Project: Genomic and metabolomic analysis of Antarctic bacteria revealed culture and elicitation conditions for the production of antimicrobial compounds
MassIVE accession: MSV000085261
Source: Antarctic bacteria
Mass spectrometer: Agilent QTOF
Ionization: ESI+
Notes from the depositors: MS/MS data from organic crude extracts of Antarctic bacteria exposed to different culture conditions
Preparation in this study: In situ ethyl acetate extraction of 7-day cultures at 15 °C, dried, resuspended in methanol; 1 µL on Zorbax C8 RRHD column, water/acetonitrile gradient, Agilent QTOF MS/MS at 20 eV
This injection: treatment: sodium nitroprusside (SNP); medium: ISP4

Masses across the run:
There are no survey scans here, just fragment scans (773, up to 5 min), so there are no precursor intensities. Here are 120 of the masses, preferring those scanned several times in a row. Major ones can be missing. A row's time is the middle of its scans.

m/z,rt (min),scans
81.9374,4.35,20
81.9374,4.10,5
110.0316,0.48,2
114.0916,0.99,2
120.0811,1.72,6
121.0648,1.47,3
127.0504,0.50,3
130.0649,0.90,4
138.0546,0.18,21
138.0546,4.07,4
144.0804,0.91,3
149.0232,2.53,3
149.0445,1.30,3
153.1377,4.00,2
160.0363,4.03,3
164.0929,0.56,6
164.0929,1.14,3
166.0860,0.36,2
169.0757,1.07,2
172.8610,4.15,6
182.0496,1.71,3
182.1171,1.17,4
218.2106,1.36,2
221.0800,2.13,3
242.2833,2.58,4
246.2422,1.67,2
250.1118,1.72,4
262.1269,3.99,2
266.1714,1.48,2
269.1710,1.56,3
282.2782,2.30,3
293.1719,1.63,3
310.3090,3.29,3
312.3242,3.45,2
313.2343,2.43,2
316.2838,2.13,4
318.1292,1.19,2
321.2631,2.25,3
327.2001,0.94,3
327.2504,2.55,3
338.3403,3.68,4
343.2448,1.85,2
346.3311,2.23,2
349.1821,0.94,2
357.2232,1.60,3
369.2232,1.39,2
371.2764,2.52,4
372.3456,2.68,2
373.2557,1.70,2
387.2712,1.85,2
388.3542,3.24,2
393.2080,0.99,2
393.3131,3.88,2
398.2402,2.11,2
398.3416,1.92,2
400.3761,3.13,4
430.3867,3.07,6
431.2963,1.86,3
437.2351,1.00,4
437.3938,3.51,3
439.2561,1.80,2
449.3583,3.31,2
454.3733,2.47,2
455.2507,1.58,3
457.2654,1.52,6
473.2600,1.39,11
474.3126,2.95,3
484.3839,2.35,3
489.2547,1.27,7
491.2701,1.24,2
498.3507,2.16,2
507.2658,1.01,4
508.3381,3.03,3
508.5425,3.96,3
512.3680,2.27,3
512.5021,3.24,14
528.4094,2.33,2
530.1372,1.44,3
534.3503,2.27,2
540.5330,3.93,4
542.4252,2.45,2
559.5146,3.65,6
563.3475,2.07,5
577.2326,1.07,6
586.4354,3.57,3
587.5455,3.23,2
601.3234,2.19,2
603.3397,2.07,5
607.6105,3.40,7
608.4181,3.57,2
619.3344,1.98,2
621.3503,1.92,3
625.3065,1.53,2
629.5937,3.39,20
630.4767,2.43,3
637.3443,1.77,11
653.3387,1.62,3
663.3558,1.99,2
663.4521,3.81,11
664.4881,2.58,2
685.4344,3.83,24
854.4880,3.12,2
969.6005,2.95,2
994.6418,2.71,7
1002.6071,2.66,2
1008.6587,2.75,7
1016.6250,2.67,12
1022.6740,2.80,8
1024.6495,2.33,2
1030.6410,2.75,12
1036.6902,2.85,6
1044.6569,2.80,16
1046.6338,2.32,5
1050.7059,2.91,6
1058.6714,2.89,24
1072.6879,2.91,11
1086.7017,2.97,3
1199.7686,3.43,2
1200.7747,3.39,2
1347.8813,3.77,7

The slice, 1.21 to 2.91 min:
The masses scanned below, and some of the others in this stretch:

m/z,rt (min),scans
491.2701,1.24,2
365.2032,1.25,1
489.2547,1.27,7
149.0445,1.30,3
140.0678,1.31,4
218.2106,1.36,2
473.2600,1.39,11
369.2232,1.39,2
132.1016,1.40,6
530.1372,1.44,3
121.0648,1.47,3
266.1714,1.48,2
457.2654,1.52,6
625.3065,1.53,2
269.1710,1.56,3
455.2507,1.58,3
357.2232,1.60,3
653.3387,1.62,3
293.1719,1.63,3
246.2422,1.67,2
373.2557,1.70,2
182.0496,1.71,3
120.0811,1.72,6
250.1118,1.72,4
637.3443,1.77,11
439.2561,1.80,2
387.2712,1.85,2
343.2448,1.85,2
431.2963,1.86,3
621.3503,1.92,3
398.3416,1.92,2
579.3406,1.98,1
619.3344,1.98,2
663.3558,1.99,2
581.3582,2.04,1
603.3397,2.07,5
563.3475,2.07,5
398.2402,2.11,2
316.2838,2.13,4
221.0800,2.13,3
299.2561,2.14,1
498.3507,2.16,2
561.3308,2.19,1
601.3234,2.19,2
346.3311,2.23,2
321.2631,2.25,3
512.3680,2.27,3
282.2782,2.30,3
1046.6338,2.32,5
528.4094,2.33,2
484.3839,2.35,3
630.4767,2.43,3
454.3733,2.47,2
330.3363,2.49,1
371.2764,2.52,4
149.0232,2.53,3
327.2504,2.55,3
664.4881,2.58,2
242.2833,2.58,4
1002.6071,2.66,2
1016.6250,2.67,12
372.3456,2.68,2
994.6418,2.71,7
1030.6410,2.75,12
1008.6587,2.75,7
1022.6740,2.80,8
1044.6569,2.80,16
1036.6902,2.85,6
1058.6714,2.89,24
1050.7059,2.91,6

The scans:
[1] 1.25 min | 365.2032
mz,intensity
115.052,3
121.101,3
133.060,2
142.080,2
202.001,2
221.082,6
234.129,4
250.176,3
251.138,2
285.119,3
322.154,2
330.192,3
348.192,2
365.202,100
Low-mass fragments fit 121.101 C9H13+. No formula scored well. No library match.

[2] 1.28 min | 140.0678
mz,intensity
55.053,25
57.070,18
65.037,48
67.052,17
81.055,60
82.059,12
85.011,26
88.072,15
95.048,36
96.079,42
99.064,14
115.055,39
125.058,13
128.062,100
Composition C5H11NNaO2+; not identified further. This scan alone may not settle the call. Confidence 0.93.
Peak assignments:
- 55.053 = C4H7+ loss of CH4NNaO2
- 57.070 = C4H9+ loss of CH2NNaO2
- 95.048 = C4H8NaO+ loss of CH3NO
- 96.079 = C4H11NNa+ loss of CO2
Candidates for C5H11NO2 [M+Na]+, with the chance of each:
- VALINE, CC(C)C(N)C(=O)O: 0.13
- Norvaline, CCCC(N)C(=O)O: 0.03
- not listed: 0.84

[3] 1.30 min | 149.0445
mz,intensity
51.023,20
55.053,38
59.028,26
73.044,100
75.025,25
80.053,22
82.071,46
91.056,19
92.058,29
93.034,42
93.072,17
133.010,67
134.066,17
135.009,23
Low-mass fragments fit 55.053 C4H7+. No formula scored well. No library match.

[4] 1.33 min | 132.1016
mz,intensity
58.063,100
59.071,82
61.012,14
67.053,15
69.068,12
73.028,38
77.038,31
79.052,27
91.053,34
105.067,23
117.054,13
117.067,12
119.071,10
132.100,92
Composition C6H14NO2+; not identified further. This scan alone may not settle the call. Some main peaks are unassigned, so the spectrum may be mixed.

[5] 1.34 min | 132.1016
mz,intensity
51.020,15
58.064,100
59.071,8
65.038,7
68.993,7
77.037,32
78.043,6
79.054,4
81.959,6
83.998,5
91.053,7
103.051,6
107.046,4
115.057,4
Composition C6H14NO2+; not identified further. This scan alone may not settle the call. Confidence 0.98.
Peak assignments:
- 58.064 = C3H8N+ loss of C3H6O2
- 65.038 = C5H5+
Candidates, with the chance of each:
- (3-hydroxy-2-oxopropyl)-trimethylazanium, C[N+](C)(C)CC(=O)CO as [M]+: 0.04
- Alanine betaine, CC(C(=O)[O-])[N+](C)(C)C as [M]+: 0.04
- (2-methoxy-2-oxoethyl)-trimethylazanium, COC(=O)C[N+](C)(C)C as [M]+: 0.03
- not listed: 0.89

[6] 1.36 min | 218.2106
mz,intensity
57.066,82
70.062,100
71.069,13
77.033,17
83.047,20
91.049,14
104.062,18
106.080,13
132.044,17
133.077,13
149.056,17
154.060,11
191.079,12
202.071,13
Tentative composition C12H28NO2+. Some main peaks are unassigned, so the spectrum may be mixed.

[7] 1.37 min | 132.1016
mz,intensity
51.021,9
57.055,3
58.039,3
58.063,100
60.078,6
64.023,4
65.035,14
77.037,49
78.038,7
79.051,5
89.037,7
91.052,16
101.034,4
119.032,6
Composition C6H14NO2+; not identified further. This scan alone may not settle the call. Some main peaks are unassigned, so the spectrum may be mixed.

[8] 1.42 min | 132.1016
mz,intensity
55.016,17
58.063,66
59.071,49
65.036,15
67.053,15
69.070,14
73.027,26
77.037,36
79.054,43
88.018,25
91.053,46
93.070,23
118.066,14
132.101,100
Ion C6H14NO2+, likely [M+H]+ of C6H13NO2; structure open.

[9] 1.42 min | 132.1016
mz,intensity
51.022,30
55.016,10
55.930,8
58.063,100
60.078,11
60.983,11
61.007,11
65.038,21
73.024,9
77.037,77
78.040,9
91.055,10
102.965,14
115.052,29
Composition C6H14NO2+; not identified further. This scan alone may not settle the call.

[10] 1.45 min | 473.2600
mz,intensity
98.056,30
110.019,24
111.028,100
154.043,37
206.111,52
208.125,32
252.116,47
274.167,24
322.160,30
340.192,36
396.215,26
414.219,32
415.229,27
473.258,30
No formula scored well. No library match.

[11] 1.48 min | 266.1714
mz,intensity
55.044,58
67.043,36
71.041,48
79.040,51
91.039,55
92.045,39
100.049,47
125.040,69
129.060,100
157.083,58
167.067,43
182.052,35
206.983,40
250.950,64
Tentative composition C15H24NO3+. This scan alone may not settle the call. Some main peaks are unassigned, so the spectrum may be mixed.

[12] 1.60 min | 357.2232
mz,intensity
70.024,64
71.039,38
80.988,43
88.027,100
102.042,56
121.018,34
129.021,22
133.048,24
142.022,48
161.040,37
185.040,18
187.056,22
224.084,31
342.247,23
No formula scored well. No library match.

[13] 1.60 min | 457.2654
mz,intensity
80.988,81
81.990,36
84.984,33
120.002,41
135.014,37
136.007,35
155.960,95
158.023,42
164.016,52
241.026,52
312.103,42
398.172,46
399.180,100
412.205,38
Mass differences fit C2H7N to 412.205. No formula scored well. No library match.

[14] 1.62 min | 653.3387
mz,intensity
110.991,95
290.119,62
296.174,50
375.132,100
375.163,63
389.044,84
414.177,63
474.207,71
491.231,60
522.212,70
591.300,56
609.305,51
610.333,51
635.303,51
Mass differences fit HNCO to 610.333. No formula scored well. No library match.

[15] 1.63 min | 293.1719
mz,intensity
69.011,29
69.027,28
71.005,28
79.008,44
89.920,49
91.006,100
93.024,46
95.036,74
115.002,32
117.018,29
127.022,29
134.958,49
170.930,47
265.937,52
Low-mass fragments fit 115.002 C4H3O4+. No formula scored well. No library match.

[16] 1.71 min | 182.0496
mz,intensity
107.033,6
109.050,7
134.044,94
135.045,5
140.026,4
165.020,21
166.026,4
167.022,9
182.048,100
Level 2: 6-Methylthioguanine | C6H7N5S | [M+H]+ | c12nc(N)nc(SC)c1nc[nH]2.
Peak assignments:
- 109.050 = C4H5N4+ loss of C2H3NS
- 134.044 = C5H4N5+ loss of CH4S
- 182.048 = C6H8N5S+ (precursor)

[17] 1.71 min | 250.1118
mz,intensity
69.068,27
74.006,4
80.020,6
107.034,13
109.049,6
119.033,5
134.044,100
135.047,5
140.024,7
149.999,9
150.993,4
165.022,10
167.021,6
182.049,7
Ion C11H16N5S+, likely [M+H]+ of C11H15N5S; structure open. Confidence 0.94. Class: Imidazopyrimidines.
Peak assignments:
- 107.034 = C4H3N4+
- 109.049 = C4H5N4+
- 134.044 = C5H4N5+
- 165.022 = C6H5N4S+ loss of C5H11N
- 182.049 = C6H8N5S+ loss of C5H8
Candidates for C11H15N5S [M+H]+, with the chance of each:
- N-(3-methylbut-2-enyl)-2-methylsulfanyl-7H-purin-6-amine, CSc1nc(NCC=C(C)C)c2[nH]cnc2n1: 0.27
- not listed: 0.73

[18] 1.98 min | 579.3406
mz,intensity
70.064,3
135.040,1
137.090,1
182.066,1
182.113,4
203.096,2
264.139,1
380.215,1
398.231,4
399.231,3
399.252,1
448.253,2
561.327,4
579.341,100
Mass differences fit H2O to 561.327. Low-mass fragments fit 70.064 C4H8N+. Possible markers: 70.064 (proline immonium). No formula scored well. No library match.

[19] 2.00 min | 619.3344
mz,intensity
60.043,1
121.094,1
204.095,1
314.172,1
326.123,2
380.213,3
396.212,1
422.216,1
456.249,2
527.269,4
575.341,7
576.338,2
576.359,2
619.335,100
Tentative composition C29H48N4NaO9+. Another ion of the same compound would help confirm this. Confidence 0.59.
Peak assignments:
- 204.095 = C5H15N3NaO4+
- 380.213 = C17H31N3NaO5+
- 575.341 = C28H48N4NaO7+ loss of CO2
- 619.335 = C29H48N4NaO9+ (precursor)

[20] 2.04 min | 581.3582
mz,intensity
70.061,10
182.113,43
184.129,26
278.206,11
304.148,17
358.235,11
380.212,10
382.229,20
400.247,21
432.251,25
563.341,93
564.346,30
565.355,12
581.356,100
No formula scored well. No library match.

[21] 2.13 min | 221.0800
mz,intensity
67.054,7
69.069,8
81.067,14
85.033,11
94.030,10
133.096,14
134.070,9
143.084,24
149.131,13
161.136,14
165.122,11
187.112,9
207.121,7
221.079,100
Low-mass fragments fit 69.069 C5H9+, 67.054 C5H7+. No formula scored well. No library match.

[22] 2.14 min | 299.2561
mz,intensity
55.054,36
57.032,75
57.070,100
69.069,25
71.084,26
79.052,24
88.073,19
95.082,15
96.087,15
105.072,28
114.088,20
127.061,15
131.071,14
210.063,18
Composition C18H35O3+; not identified further. Confidence 0.95.
Peak assignments:
- 55.054 = C4H7+
- 57.032 = C3H5O+
- 57.070 = C4H9+
- 69.069 = C5H9+
- 71.084 = C5H11+
- 131.071 = C6H11O3+

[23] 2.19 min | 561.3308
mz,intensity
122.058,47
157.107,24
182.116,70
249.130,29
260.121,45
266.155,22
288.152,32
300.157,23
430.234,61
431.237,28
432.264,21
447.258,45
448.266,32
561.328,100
No formula scored well. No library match.

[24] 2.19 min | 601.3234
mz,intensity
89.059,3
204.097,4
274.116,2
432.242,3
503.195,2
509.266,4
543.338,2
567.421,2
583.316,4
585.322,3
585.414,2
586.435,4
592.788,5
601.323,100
Mass differences fit H2O to 583.316. Low-mass fragments fit 89.059 C4H9O2+. Possible markers: 89.059 (polyethylene glycol unit). No formula scored well. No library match.

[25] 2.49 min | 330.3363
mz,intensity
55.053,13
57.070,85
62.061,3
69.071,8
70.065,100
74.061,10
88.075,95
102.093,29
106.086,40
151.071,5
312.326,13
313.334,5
Composition C20H44NO2+; not identified further. Confidence 1.00.
Peak assignments:
- 55.053 = C4H7+
- 57.070 = C4H9+
- 69.071 = C5H9+
- 312.326 = C20H42NO+ loss of H2O

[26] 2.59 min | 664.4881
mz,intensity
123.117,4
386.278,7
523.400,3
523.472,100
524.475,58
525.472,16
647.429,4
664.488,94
Level 3: PE 30:0 | C35H70NO8P | [M+H]+.
Peak assignments:
- 386.278 = C21H41NO3P+
- 523.472 = C33H63O4+
- 664.488 = C35H71NO8P+ (precursor)

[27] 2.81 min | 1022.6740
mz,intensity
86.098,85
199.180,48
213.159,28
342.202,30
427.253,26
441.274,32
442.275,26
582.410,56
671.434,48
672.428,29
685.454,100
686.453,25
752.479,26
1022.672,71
[M+H]+ of C52H91N7O13; probably Surfactin B, CC(C)CCCCCCCCC1CC(=O)NC(CCC(=O)O)C(=O)NC(CC(C)C)C(=O)NC(CC(C)C)C(=O)NC(C(C)C)C(=O)NC(CC(=O)O)C(=O)NC(CC(C)C)C(=O)NC(CC(C)C)C(=O)O1 or a near isomer. Confidence 0.75.
Peak assignments:
- 199.180 = C11H23N2O+
- 213.159 = C11H21N2O2+
- 1022.672 = C52H92N7O13+ (precursor)
Candidates for C52H91N7O13 [M+H]+, with the chance of each:
- Surfactin B, CC(C)CCCCCCCCC1CC(=O)NC(CCC(=O)O)C(=O)NC(CC(C)C)C(=O)NC(CC(C)C)C(=O)NC(C(C)C)C(=O)NC(CC(=O)O)C(=O)NC(CC(C)C)C(=O)NC(CC(C)C)C(=O)O1: 0.34
- Surfactin, CCCCCCCCCCCC1CC(=O)NC(CCC(=O)O)C(=O)NC(CC(C)C)C(=O)NC(CC(C)C)C(=O)NC(C(C)C)C(=O)NC(CC(=O)O)C(=O)NC(CC(C)C)C(=O)NC(CC(C)C)C(=O)O1: 0.27
- CC(C)CCCCCCCCCC1CC(=O)NC(CC(=O)O)C(=O)NC(CC(C)C)C(=O)NC(CC(C)C)C(=O)NC(C(C)C)C(=O)NC(C(C)C)C(=O)NC(CCC(=O)O)C(=O)NC(CC(C)C)C(=O)O1: 0.03
- not listed: 0.36

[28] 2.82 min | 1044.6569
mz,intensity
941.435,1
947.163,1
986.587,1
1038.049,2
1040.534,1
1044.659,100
Appears at about the same time as scan 27, and the two masses fit one molecule, C52H91N7O13, as [M+H]+ there and [M+Na]+ here. So this ion is probably C52H91N7NaO13+.

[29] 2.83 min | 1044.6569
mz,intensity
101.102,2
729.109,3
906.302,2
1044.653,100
Elutes with scan 27, and the two masses fit one molecule, C52H91N7O13, as [M+H]+ there and [M+Na]+ here. That would make the ion C52H91N7NaO13+.

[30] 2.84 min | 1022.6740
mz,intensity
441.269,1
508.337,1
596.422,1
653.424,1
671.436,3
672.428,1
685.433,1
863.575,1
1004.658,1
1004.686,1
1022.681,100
Tentative composition C52H92N7O13+. Confidence 0.88. Class: Peptidomimetics.
Peak assignments:
- 1004.658 = C52H90N7O12+ loss of H2O
- 1022.681 = C52H92N7O13+ (precursor)

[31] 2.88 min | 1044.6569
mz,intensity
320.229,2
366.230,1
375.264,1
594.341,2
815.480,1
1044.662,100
Appears at about the same time as scan 27, and together they fit one molecule, C52H91N7O13, as [M+H]+ there and [M+Na]+ here. [M+Na]+ of C52H91N7O13; probably Surfactin B, CC(C)CCCCCCCCC1CC(=O)NC(CCC(=O)O)C(=O)NC(CC(C)C)C(=O)NC(CC(C)C)C(=O)NC(C(C)C)C(=O)NC(CC(=O)O)C(=O)NC(CC(C)C)C(=O)NC(CC(C)C)C(=O)O1 or a near isomer. Confidence 0.81. Class: Peptidomimetics.
Candidates for C52H91N7O13 [M+Na]+, with the chance of each:
- Surfactin B, CC(C)CCCCCCCCC1CC(=O)NC(CCC(=O)O)C(=O)NC(CC(C)C)C(=O)NC(CC(C)C)C(=O)NC(C(C)C)C(=O)NC(CC(=O)O)C(=O)NC(CC(C)C)C(=O)NC(CC(C)C)C(=O)O1: 0.49
- Surfactin, CCCCCCCCCCCC1CC(=O)NC(CCC(=O)O)C(=O)NC(CC(C)C)C(=O)NC(CC(C)C)C(=O)NC(C(C)C)C(=O)NC(CC(=O)O)C(=O)NC(CC(C)C)C(=O)NC(CC(C)C)C(=O)O1: 0.11
- not listed: 0.40

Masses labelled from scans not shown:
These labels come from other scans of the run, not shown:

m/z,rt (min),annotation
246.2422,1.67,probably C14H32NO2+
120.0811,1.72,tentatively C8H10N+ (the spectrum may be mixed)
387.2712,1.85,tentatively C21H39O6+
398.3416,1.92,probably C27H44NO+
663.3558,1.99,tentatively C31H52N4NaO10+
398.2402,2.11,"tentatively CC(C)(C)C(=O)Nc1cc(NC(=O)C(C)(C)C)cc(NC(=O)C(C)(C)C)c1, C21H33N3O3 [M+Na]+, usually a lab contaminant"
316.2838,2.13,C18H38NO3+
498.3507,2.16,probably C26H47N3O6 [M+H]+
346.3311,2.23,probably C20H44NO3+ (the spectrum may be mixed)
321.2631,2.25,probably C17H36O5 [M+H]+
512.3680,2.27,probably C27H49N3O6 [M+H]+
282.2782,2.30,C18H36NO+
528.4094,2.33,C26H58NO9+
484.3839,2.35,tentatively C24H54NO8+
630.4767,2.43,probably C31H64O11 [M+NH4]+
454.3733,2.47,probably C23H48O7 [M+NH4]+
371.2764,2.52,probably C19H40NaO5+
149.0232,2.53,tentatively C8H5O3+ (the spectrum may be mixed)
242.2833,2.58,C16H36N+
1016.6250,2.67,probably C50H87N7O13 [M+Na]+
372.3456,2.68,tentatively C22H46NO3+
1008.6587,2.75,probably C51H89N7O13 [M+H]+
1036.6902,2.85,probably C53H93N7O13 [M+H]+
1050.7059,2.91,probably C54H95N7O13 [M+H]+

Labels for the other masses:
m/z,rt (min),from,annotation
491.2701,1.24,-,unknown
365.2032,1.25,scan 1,unknown
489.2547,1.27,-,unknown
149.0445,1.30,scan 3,unknown
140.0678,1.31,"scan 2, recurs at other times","probably C5H11NNaO2+ (perhaps background, or a peak's tail)"
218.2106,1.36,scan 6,tentatively C12H28NO2+ (the spectrum may be mixed)
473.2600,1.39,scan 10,unknown
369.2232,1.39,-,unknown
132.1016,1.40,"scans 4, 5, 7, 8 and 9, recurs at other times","probably C6H13NO2 [M+H]+ (perhaps background, or a peak's tail)"
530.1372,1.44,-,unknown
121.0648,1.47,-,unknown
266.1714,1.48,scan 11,tentatively C15H24NO3+ (the spectrum may be mixed)
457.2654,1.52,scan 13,unknown
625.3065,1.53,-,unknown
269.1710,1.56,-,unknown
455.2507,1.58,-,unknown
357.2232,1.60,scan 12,unknown
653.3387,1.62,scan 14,unknown
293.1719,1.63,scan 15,unknown
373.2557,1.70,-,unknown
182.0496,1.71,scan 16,"putatively 6-Methylthioguanine, C6H7N5S [M+H]+"
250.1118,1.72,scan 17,probably C11H15N5S [M+H]+
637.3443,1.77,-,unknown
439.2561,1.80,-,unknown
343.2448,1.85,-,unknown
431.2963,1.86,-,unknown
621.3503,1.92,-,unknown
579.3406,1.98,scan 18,unknown
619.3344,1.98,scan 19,tentatively C29H48N4NaO9+
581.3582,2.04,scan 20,unknown
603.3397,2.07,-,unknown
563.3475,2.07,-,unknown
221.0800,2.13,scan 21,unknown
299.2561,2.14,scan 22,C18H35O3+
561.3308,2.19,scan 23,unknown
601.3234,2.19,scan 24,unknown
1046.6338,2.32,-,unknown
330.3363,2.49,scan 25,C20H44NO2+
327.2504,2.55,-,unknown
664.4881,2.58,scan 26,"PE 30:0, C35H70NO8P [M+H]+"
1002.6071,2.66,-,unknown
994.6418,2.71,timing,probably [M+H]+ of the molecule that gives 1016.6250 (C50H87N7O13)
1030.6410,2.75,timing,probably [M+Na]+ of the molecule that gives 1008.6587 (C51H89N7O13)
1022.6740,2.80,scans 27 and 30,"likely Surfactin B or an isomer, C52H91N7O13 [M+H]+"
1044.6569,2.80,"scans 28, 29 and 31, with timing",probably [M+Na]+ of the molecule that gives 1022.6740 (likely Surfactin B or an isomer)
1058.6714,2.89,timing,probably [M+Na]+ of the molecule that gives 1036.6902 (C53H93N7O13)

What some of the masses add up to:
- At 2.67 min, 2 masses probably come from one molecule, C50H87N7O13: 1016.6250 [M+Na]+ and 994.6418 [M+H]+.
- At 2.75 min, 2 masses probably come from one molecule, C51H89N7O13: 1008.6587 [M+H]+ and 1030.6410 [M+Na]+.
- At 2.80 min, 2 masses probably come from one molecule, likely Surfactin B or an isomer (C52H91N7O13): 1022.6740 [M+H]+ and 1044.6569 [M+Na]+.
- At 2.85 min, 2 masses probably come from one molecule, C53H93N7O13: 1036.6902 [M+H]+ and 1058.6714 [M+Na]+.